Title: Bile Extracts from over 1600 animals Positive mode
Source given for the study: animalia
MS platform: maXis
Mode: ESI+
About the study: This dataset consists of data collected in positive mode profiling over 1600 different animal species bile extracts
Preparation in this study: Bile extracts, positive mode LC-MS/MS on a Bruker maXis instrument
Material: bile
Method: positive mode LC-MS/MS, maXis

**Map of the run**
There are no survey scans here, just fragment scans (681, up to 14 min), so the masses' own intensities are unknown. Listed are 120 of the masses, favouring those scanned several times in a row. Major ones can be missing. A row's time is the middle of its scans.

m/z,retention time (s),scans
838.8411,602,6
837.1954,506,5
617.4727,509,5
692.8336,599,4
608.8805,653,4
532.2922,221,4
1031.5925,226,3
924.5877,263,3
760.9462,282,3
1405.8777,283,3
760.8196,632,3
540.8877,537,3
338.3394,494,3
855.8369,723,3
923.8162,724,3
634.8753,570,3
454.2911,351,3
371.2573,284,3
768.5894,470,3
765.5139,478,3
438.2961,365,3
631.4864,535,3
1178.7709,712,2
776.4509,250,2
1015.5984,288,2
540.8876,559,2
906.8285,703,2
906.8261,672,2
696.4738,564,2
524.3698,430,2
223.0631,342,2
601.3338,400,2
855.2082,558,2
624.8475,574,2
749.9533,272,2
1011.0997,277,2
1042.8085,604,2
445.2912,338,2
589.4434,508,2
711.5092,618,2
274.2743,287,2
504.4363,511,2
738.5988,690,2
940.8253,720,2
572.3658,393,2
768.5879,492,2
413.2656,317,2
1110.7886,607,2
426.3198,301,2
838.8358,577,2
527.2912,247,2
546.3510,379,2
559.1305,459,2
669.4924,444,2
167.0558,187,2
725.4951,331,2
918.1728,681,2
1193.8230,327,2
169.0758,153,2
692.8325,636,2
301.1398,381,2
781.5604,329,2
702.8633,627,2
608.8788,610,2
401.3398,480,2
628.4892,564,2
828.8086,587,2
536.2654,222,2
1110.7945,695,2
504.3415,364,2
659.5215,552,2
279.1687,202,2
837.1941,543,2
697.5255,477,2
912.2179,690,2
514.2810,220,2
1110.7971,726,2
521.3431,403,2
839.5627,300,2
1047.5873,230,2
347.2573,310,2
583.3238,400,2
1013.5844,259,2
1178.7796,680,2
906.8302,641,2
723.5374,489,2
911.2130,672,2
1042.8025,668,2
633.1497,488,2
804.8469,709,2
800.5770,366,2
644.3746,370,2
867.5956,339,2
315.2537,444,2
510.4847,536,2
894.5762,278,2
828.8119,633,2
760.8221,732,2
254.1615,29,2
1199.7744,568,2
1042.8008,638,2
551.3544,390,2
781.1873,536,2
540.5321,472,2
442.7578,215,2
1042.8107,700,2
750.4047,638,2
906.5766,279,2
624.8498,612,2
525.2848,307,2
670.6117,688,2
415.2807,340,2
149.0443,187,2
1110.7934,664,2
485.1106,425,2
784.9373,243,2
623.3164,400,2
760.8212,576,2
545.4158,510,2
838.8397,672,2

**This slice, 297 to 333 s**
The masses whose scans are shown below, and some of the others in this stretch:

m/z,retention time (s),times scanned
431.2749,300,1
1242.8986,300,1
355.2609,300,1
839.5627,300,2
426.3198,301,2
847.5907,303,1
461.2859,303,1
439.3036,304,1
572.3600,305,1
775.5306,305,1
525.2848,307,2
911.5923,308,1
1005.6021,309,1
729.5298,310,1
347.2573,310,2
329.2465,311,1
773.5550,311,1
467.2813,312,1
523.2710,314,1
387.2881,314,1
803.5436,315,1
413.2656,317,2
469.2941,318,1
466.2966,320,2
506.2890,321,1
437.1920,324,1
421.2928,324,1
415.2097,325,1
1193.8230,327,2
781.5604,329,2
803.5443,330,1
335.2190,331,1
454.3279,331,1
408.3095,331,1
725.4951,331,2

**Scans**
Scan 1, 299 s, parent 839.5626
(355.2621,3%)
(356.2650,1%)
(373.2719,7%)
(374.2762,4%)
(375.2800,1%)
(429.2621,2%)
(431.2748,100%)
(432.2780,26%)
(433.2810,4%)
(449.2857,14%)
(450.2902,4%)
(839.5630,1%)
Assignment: The ion is C48H80NaO10+. Likely class: Steroids and steroid derivatives.

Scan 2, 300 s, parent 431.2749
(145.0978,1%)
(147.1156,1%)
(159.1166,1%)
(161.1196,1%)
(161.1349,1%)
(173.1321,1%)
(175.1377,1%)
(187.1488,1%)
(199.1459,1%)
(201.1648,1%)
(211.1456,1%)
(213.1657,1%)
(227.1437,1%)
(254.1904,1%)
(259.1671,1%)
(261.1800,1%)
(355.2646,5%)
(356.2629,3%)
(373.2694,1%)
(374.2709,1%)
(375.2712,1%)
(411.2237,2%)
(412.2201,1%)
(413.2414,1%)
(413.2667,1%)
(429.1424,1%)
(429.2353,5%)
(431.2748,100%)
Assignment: The ion is C24H40NaO5+.

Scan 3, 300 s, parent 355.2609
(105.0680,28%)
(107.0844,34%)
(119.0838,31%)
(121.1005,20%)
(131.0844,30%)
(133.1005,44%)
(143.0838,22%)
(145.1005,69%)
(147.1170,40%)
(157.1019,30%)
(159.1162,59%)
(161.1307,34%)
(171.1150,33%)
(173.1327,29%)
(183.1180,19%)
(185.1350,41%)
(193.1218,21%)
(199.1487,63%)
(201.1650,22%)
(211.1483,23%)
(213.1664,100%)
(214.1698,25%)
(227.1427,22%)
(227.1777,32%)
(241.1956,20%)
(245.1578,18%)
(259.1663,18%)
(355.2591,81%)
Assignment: C24H35O2+; most likely C24H38O4 as [M+H-2H2O]+. No structure assigned. Likely class: Steroids and steroid derivatives.
Annotated peaks: m/z 107.0844 C8H11+; m/z 119.0838 C9H11+; m/z 121.1005 C9H13+; m/z 131.0844 C10H11+; m/z 133.1005 C10H13+; m/z 143.0838 C11H11+; m/z 145.1005 C11H13+; m/z 147.1170 C11H15+; m/z 157.1019 C12H13+; m/z 159.1162 C12H15+; m/z 161.1307 C12H17+; m/z 171.1150 C13H15+; m/z 173.1327 C13H17+; m/z 193.1218 C12H17O2+; m/z 199.1487 C15H19+; m/z 211.1483 C16H19+; m/z 227.1427 C16H19O+; m/z 227.1777 C17H23+; m/z 241.1956 C18H25+; m/z 259.1663 C17H23O2+; m/z 355.2591 C24H35O2+ precursor
Possible structures for C24H38O4 [M+H-2H2O]+ (probability): 14% Apocholic acid, CC(CCC(=O)O)C1CCC2=C3CCC4CC(O)CCC4(C)C3CC(O)C21C; 8% CC(CCC(=O)O)C1CCC2C3C(O)CC4CCC=CC4(C)C3CC(O)C12C; 78% something else

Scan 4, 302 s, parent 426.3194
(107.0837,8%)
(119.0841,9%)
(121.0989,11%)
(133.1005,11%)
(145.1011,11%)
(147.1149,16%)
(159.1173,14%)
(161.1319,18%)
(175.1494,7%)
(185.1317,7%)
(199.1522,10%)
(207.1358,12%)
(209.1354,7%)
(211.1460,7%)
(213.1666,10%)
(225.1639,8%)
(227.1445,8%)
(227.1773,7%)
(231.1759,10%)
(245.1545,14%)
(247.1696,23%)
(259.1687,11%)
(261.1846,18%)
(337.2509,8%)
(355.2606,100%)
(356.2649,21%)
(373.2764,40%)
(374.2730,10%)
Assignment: Tentatively cholic acid, CC(CCC(=O)O)C1CCC2C3C(O)CC4CC(O)CCC4(C)C3CC(O)C12C or a related isomer (C24H40O5, [M+NH4]+). Likely class: Steroids and steroid derivatives. This scan alone may not settle the call.
Annotated peaks: m/z 119.0841 C9H11+; m/z 133.1005 C10H13+; m/z 145.1011 C11H13+; m/z 147.1149 C11H15+; m/z 159.1173 C12H15+; m/z 161.1319 C12H17+; m/z 185.1317 C14H17+; m/z 207.1358 C13H19O2+; m/z 211.1460 C16H19+; m/z 225.1639 C17H21+; m/z 227.1773 C17H23+; m/z 337.2509 C24H33O+; m/z 355.2606 C24H35O2+
Possible structures for C24H40O5 [M+NH4]+ (probability): 31% cholic acid, CC(CCC(=O)O)C1CCC2C3C(O)CC4CC(O)CCC4(C)C3CC(O)C12C; 8% Muricholic acid, CC(CCC(=O)O)C1CCC2C3C(O)C(O)C4CC(O)CCC4(C)C3CCC12C; 4% 1,3,12-Trihydroxycholan-24-oic acid, CC(CCC(=O)O)C1CCC2C3CCC4CC(O)CC(O)C4(C)C3CC(O)C12C; 3% 1beta,3alpha,7alpha-Trihydroxy-5beta-cholan-24-oic Acid, CC(CCC(=O)O)C1CCC2C3C(O)CC4CC(O)CC(O)C4(C)C3CCC12C; 54% something else

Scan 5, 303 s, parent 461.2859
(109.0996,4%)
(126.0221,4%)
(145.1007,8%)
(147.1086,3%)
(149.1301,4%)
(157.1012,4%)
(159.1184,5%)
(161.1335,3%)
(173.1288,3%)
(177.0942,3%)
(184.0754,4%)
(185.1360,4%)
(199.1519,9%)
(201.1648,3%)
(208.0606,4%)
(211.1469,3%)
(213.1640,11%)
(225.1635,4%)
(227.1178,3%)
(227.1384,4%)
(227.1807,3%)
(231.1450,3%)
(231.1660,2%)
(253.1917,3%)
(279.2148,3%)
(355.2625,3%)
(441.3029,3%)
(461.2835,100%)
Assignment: By mass alone: 157.1012 C12H13+, 145.1007 C11H13+.

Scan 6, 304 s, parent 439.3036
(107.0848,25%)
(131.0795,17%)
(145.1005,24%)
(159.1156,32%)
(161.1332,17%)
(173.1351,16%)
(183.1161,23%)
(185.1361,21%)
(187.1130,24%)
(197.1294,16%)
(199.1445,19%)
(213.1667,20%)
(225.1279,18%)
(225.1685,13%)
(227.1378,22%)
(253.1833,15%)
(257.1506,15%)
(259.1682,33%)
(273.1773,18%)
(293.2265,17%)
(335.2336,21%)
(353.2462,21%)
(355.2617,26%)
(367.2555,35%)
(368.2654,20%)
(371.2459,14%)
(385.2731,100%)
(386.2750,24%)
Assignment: Ion formula probably C25H43O6+. Another ion of the same compound would help confirm this. Some main peaks are unassigned, so the spectrum may be mixed.

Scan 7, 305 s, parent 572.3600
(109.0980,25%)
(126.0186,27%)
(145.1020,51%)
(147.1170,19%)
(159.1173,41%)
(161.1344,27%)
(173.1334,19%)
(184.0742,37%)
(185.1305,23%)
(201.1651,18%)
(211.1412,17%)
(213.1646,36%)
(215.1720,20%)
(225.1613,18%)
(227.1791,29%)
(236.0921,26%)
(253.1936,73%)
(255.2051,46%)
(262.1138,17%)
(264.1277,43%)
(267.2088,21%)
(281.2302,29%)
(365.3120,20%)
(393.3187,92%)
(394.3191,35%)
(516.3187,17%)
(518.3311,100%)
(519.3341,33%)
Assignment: Neutral losses: 3 H2O to 518.3311. By mass alone: 159.1173 C12H15+, 147.1170 C11H15+, 126.0186 C5H4NO3+. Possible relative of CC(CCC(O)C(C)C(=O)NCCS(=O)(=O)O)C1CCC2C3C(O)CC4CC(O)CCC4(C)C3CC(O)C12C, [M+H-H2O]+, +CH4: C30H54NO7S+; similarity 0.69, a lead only.

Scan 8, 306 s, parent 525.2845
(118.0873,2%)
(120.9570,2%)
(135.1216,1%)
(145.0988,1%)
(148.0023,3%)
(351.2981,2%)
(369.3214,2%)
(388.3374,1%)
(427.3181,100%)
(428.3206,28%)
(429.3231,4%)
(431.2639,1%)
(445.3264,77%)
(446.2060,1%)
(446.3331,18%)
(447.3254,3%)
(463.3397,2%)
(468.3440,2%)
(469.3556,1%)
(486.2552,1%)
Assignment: C26H46NaO7S+; most likely C26H46O7S as [M+Na]+. No structure assigned. Likely class: Steroids and steroid derivatives.
Annotated peaks: m/z 427.3181 C26H44NaO3+; m/z 445.3264 C26H46NaO4+

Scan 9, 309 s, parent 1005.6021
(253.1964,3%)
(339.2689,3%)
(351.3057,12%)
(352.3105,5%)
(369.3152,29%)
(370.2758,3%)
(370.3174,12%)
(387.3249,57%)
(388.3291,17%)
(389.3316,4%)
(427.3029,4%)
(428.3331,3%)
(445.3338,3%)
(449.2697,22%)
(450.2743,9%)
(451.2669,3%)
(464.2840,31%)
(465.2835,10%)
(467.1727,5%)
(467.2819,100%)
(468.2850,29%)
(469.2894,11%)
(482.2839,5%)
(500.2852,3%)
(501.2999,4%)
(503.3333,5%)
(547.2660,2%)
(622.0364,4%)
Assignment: C52H93O14S2+; most likely C26H46O7S as [2M+H]+. No structure assigned. Another ion of the same compound would help confirm this.

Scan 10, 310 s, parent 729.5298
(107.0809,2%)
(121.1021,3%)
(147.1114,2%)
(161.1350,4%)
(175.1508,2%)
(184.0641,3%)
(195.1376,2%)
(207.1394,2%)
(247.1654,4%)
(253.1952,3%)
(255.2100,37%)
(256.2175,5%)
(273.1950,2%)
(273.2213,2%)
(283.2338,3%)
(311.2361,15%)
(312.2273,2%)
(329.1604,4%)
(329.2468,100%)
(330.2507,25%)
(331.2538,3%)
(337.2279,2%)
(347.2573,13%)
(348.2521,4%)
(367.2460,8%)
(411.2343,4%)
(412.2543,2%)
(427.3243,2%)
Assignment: Ion formula probably C44H73O8+.
Annotated peaks: m/z 255.2100 C19H27+; m/z 311.2361 C22H31O+; m/z 329.2468 C22H33O2+; m/z 347.2573 C22H35O3+; m/z 367.2460 C21H35O5+; m/z 411.2343 C22H35O7+
Possible structures for C22H36O4 [2M+H]+ (probability): 15% Bis-nor-chenodeoxycholic-acid, CC(C(=O)O)C1CCC2C3C(O)CC4CC(O)CCC4(C)C3CCC12C; 10% Dinordeoxycholic acid, CC(C(=O)O)C1CCC2C3CCC4CC(O)CCC4(C)C3CC(O)C12C; 4% CC1CC2C(C(O)CC3CC(O)CCC32C)C2CCC(C(C)C(=O)O)C12; 71% something else

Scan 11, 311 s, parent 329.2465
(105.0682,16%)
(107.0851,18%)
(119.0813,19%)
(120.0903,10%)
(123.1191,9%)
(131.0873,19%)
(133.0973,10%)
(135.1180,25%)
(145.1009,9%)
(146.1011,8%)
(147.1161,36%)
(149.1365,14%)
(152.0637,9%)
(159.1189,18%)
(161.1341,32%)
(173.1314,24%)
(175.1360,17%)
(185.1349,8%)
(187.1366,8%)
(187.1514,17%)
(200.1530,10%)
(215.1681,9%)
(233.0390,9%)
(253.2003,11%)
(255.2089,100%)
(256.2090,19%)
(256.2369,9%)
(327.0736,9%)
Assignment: The ion is C22H33O2+.

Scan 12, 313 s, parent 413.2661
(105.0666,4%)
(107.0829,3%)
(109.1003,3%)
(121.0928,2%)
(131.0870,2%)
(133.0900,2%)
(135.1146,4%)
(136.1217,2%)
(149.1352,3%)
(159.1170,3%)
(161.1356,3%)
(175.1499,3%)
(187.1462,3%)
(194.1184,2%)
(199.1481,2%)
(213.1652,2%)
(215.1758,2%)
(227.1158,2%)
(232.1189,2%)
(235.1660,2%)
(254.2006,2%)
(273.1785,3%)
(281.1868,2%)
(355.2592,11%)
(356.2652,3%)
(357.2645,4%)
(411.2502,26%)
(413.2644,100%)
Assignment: Ion formula probably C24H38NaO4+.

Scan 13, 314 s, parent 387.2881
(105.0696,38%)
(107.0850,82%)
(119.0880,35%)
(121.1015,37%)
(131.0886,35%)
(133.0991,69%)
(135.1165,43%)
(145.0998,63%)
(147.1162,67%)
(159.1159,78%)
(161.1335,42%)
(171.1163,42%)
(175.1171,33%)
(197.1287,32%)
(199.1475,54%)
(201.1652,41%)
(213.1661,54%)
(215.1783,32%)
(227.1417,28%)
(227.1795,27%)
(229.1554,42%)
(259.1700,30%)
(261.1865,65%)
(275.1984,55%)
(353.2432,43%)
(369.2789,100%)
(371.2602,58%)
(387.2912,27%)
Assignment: The ion is C25H39O3+. Likely class: Steroids and steroid derivatives.
Annotated peaks: m/z 105.0696 C8H9+; m/z 107.0850 C8H11+; m/z 121.1015 C9H13+; m/z 135.1165 C10H15+; m/z 145.0998 C11H13+; m/z 147.1162 C11H15+; m/z 159.1159 C12H15+; m/z 171.1163 C13H15+; m/z 199.1475 C15H19+; m/z 215.1783 C16H23+; m/z 227.1417 C16H19O+; m/z 227.1795 C17H23+; m/z 259.1700 C17H23O2+; m/z 275.1984 C18H27O2+; m/z 353.2432 C24H33O2+; m/z 369.2789 C25H37O2+; m/z 387.2912 C25H39O3+ precursor

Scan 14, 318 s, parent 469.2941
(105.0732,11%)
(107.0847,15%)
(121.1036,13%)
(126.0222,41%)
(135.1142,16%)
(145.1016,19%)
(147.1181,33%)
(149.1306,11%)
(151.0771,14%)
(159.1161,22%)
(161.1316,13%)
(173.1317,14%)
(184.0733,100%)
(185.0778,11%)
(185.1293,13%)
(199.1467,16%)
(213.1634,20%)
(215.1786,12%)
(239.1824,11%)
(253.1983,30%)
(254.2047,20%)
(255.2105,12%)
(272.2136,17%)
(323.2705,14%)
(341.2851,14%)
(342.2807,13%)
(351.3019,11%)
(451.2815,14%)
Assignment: Neutral losses: H2O to 451.2815. By mass alone: 159.1161 C12H15+, 145.1016 C11H13+.

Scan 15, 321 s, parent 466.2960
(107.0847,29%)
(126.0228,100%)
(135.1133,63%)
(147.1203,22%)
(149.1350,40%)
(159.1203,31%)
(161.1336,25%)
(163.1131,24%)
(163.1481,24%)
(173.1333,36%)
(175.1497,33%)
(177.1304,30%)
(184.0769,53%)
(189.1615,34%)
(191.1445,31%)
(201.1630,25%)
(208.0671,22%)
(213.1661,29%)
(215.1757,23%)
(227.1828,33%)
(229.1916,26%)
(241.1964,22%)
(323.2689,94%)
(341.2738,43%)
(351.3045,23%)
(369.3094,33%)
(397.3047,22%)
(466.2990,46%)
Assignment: By mass alone: 163.1481 C12H19+.

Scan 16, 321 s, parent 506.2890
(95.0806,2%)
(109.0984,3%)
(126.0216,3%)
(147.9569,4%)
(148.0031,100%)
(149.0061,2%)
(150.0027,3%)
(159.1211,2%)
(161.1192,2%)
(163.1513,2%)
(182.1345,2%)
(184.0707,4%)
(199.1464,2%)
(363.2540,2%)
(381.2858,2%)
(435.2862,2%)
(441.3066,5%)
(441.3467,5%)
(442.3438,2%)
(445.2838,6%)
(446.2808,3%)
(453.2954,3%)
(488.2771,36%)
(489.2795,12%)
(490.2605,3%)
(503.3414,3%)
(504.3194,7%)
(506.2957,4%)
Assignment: C26H45NNaO5S+; most likely C26H45NO5S as [M+Na]+. No structure assigned. Likely class: Steroids and steroid derivatives.
Annotated peaks: m/z 488.2771 C26H43NNaO4S+
Possible structures for C26H45NO5S [M+Na]+ (probability): 8% CC(CCC(=O)NCCS(=O)(=O)O)C1CCC2C3C(O)CC4CCCCC4(C)C3CCC12C; 4% CC(CCC(=O)NCCS(=O)(=O)O)C1CCC2C3CCC4CC(O)CCC4(C)C3CC(C)C12; 88% something else

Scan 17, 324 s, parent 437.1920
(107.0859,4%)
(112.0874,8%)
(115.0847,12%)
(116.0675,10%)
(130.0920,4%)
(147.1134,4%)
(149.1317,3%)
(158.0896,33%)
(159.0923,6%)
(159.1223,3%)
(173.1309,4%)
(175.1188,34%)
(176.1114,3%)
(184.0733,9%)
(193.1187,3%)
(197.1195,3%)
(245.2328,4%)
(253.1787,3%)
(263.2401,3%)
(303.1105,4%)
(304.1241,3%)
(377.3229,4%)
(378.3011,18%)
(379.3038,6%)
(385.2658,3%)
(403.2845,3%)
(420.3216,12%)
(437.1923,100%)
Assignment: Ion formula probably C24H30NaO6+. This scan alone may not settle the call.

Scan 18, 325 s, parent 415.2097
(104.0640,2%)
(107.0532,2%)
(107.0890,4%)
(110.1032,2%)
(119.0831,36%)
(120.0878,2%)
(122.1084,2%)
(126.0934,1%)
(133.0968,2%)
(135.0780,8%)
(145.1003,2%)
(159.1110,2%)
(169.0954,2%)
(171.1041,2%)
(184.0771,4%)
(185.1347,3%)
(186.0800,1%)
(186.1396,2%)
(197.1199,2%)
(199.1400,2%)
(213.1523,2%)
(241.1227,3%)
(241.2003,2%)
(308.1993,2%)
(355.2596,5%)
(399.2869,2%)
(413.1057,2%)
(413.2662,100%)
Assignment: Ion formula probably C24H31O6+. This scan alone may not settle the call. Some main peaks are unassigned, so the spectrum may be mixed.

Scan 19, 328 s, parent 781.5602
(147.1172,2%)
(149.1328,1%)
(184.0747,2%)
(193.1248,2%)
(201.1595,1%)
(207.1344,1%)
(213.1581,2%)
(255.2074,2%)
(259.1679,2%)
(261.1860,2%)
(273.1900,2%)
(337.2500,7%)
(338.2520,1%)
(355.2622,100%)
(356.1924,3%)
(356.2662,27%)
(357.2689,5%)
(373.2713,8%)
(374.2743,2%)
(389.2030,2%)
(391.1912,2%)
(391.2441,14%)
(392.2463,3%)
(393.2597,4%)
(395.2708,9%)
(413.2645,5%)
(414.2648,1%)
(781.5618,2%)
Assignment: The ion is C48H77O8+. Likely class: Steroids and steroid derivatives.
Annotated peaks: m/z 337.2500 C24H33O+; m/z 355.2622 C24H35O2+; m/z 373.2713 C24H37O3+; m/z 391.2441 C23H35O5+; m/z 395.2708 C30H35+; m/z 413.2645 C26H37O4+; m/z 781.5618 C48H77O8+ precursor

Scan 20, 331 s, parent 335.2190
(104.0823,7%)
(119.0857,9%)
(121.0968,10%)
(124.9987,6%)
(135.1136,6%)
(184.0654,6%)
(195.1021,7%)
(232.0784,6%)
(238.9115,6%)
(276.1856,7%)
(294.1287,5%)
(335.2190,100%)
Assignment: The ion is C20H31O4+. This scan alone may not settle the call.

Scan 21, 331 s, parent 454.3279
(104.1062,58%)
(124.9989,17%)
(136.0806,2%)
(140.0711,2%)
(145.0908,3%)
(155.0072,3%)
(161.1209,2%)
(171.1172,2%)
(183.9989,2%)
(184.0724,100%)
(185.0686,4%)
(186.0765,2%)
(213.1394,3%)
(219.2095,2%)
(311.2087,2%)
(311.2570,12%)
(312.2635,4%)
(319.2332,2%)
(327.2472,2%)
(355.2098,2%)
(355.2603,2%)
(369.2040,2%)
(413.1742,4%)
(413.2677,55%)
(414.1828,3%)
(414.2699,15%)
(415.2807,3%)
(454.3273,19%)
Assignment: C22H49NO6P+; most likely C22H48NO6P as [M+H]+. No structure assigned. Likely class: Glycerophospholipids.
Annotated peaks: m/z 104.1062 C5H14NO+; m/z 124.9989 C2H6O4P+; m/z 184.0724 C5H15NO4P+; m/z 311.2570 C19H35O3+; m/z 454.3273 C22H49NO6P+ precursor

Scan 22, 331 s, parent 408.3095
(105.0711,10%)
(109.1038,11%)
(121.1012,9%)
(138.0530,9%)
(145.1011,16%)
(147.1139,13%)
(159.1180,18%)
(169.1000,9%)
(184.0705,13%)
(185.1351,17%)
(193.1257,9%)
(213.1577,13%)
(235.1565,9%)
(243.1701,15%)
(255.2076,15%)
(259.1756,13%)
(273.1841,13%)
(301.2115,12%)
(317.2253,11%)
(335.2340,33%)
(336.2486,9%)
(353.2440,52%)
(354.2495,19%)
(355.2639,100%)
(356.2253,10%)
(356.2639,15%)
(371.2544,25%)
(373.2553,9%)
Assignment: C24H42NO4+; most likely C24H38O4 as [M+NH4]+. No structure assigned. Some main peaks are unassigned, so the spectrum may be mixed.

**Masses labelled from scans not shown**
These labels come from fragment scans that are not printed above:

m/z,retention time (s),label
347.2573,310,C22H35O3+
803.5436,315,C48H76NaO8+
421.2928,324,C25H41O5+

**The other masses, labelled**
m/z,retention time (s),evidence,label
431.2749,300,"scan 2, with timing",probably [M+Na]+ of the molecule that gives 426.3198 (tentatively cholic acid or an isomer)
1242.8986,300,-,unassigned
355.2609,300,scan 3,probably C24H38O4 [M+H-2H2O]+
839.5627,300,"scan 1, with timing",probably [2M+Na]+ of the molecule that gives 426.3198 (tentatively cholic acid or an isomer)
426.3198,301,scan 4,"tentatively cholic acid or an isomer, C24H40O5 [M+NH4]+"
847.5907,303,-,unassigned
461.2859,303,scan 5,unassigned
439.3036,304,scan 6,tentatively C25H43O6+ (the spectrum may be mixed)
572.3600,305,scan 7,unassigned
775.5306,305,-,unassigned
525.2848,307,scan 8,probably C26H46O7S [M+Na]+
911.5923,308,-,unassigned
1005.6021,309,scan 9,probably C26H46O7S [2M+H]+
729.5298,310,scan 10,tentatively C44H73O8+
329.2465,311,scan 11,probably C22H33O2+
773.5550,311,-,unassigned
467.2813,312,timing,probably [M+H-2H2O]+ of the molecule that gives 1005.6021 (C26H46O7S)
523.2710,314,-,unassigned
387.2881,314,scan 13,C25H39O3+
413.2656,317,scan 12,tentatively C24H38NaO4+
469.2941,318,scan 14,unassigned
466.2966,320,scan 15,unassigned
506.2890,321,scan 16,probably C26H45NO5S [M+Na]+
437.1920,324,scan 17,tentatively C24H30NaO6+
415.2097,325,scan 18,tentatively C24H31O6+ (the spectrum may be mixed)
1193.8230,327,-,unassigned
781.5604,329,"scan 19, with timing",probably [2M+H]+ of the molecule that gives 408.3095 (C24H38O4)
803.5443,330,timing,probably [2M+Na]+ of the molecule that gives 408.3095 (C24H38O4)
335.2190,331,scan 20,probably C20H31O4+
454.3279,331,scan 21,probably C22H48NO6P [M+H]+
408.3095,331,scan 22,probably C24H38O4 [M+NH4]+ (the spectrum may be mixed)
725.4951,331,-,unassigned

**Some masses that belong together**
- At 301 s, 3 masses probably come from one molecule, tentatively cholic acid or an isomer (C24H40O5): 426.3198 [M+NH4]+, 431.2749 [M+Na]+ and 839.5627 [2M+Na]+.
- At 309 s, 2 masses probably come from one molecule, C26H46O7S: 1005.6021 [2M+H]+ and 467.2813 [M+H-2H2O]+.
- At 331 s, 3 masses probably come from one molecule, C24H38O4: 408.3095 [M+NH4]+, 781.5604 [2M+H]+ and 803.5443 [2M+Na]+.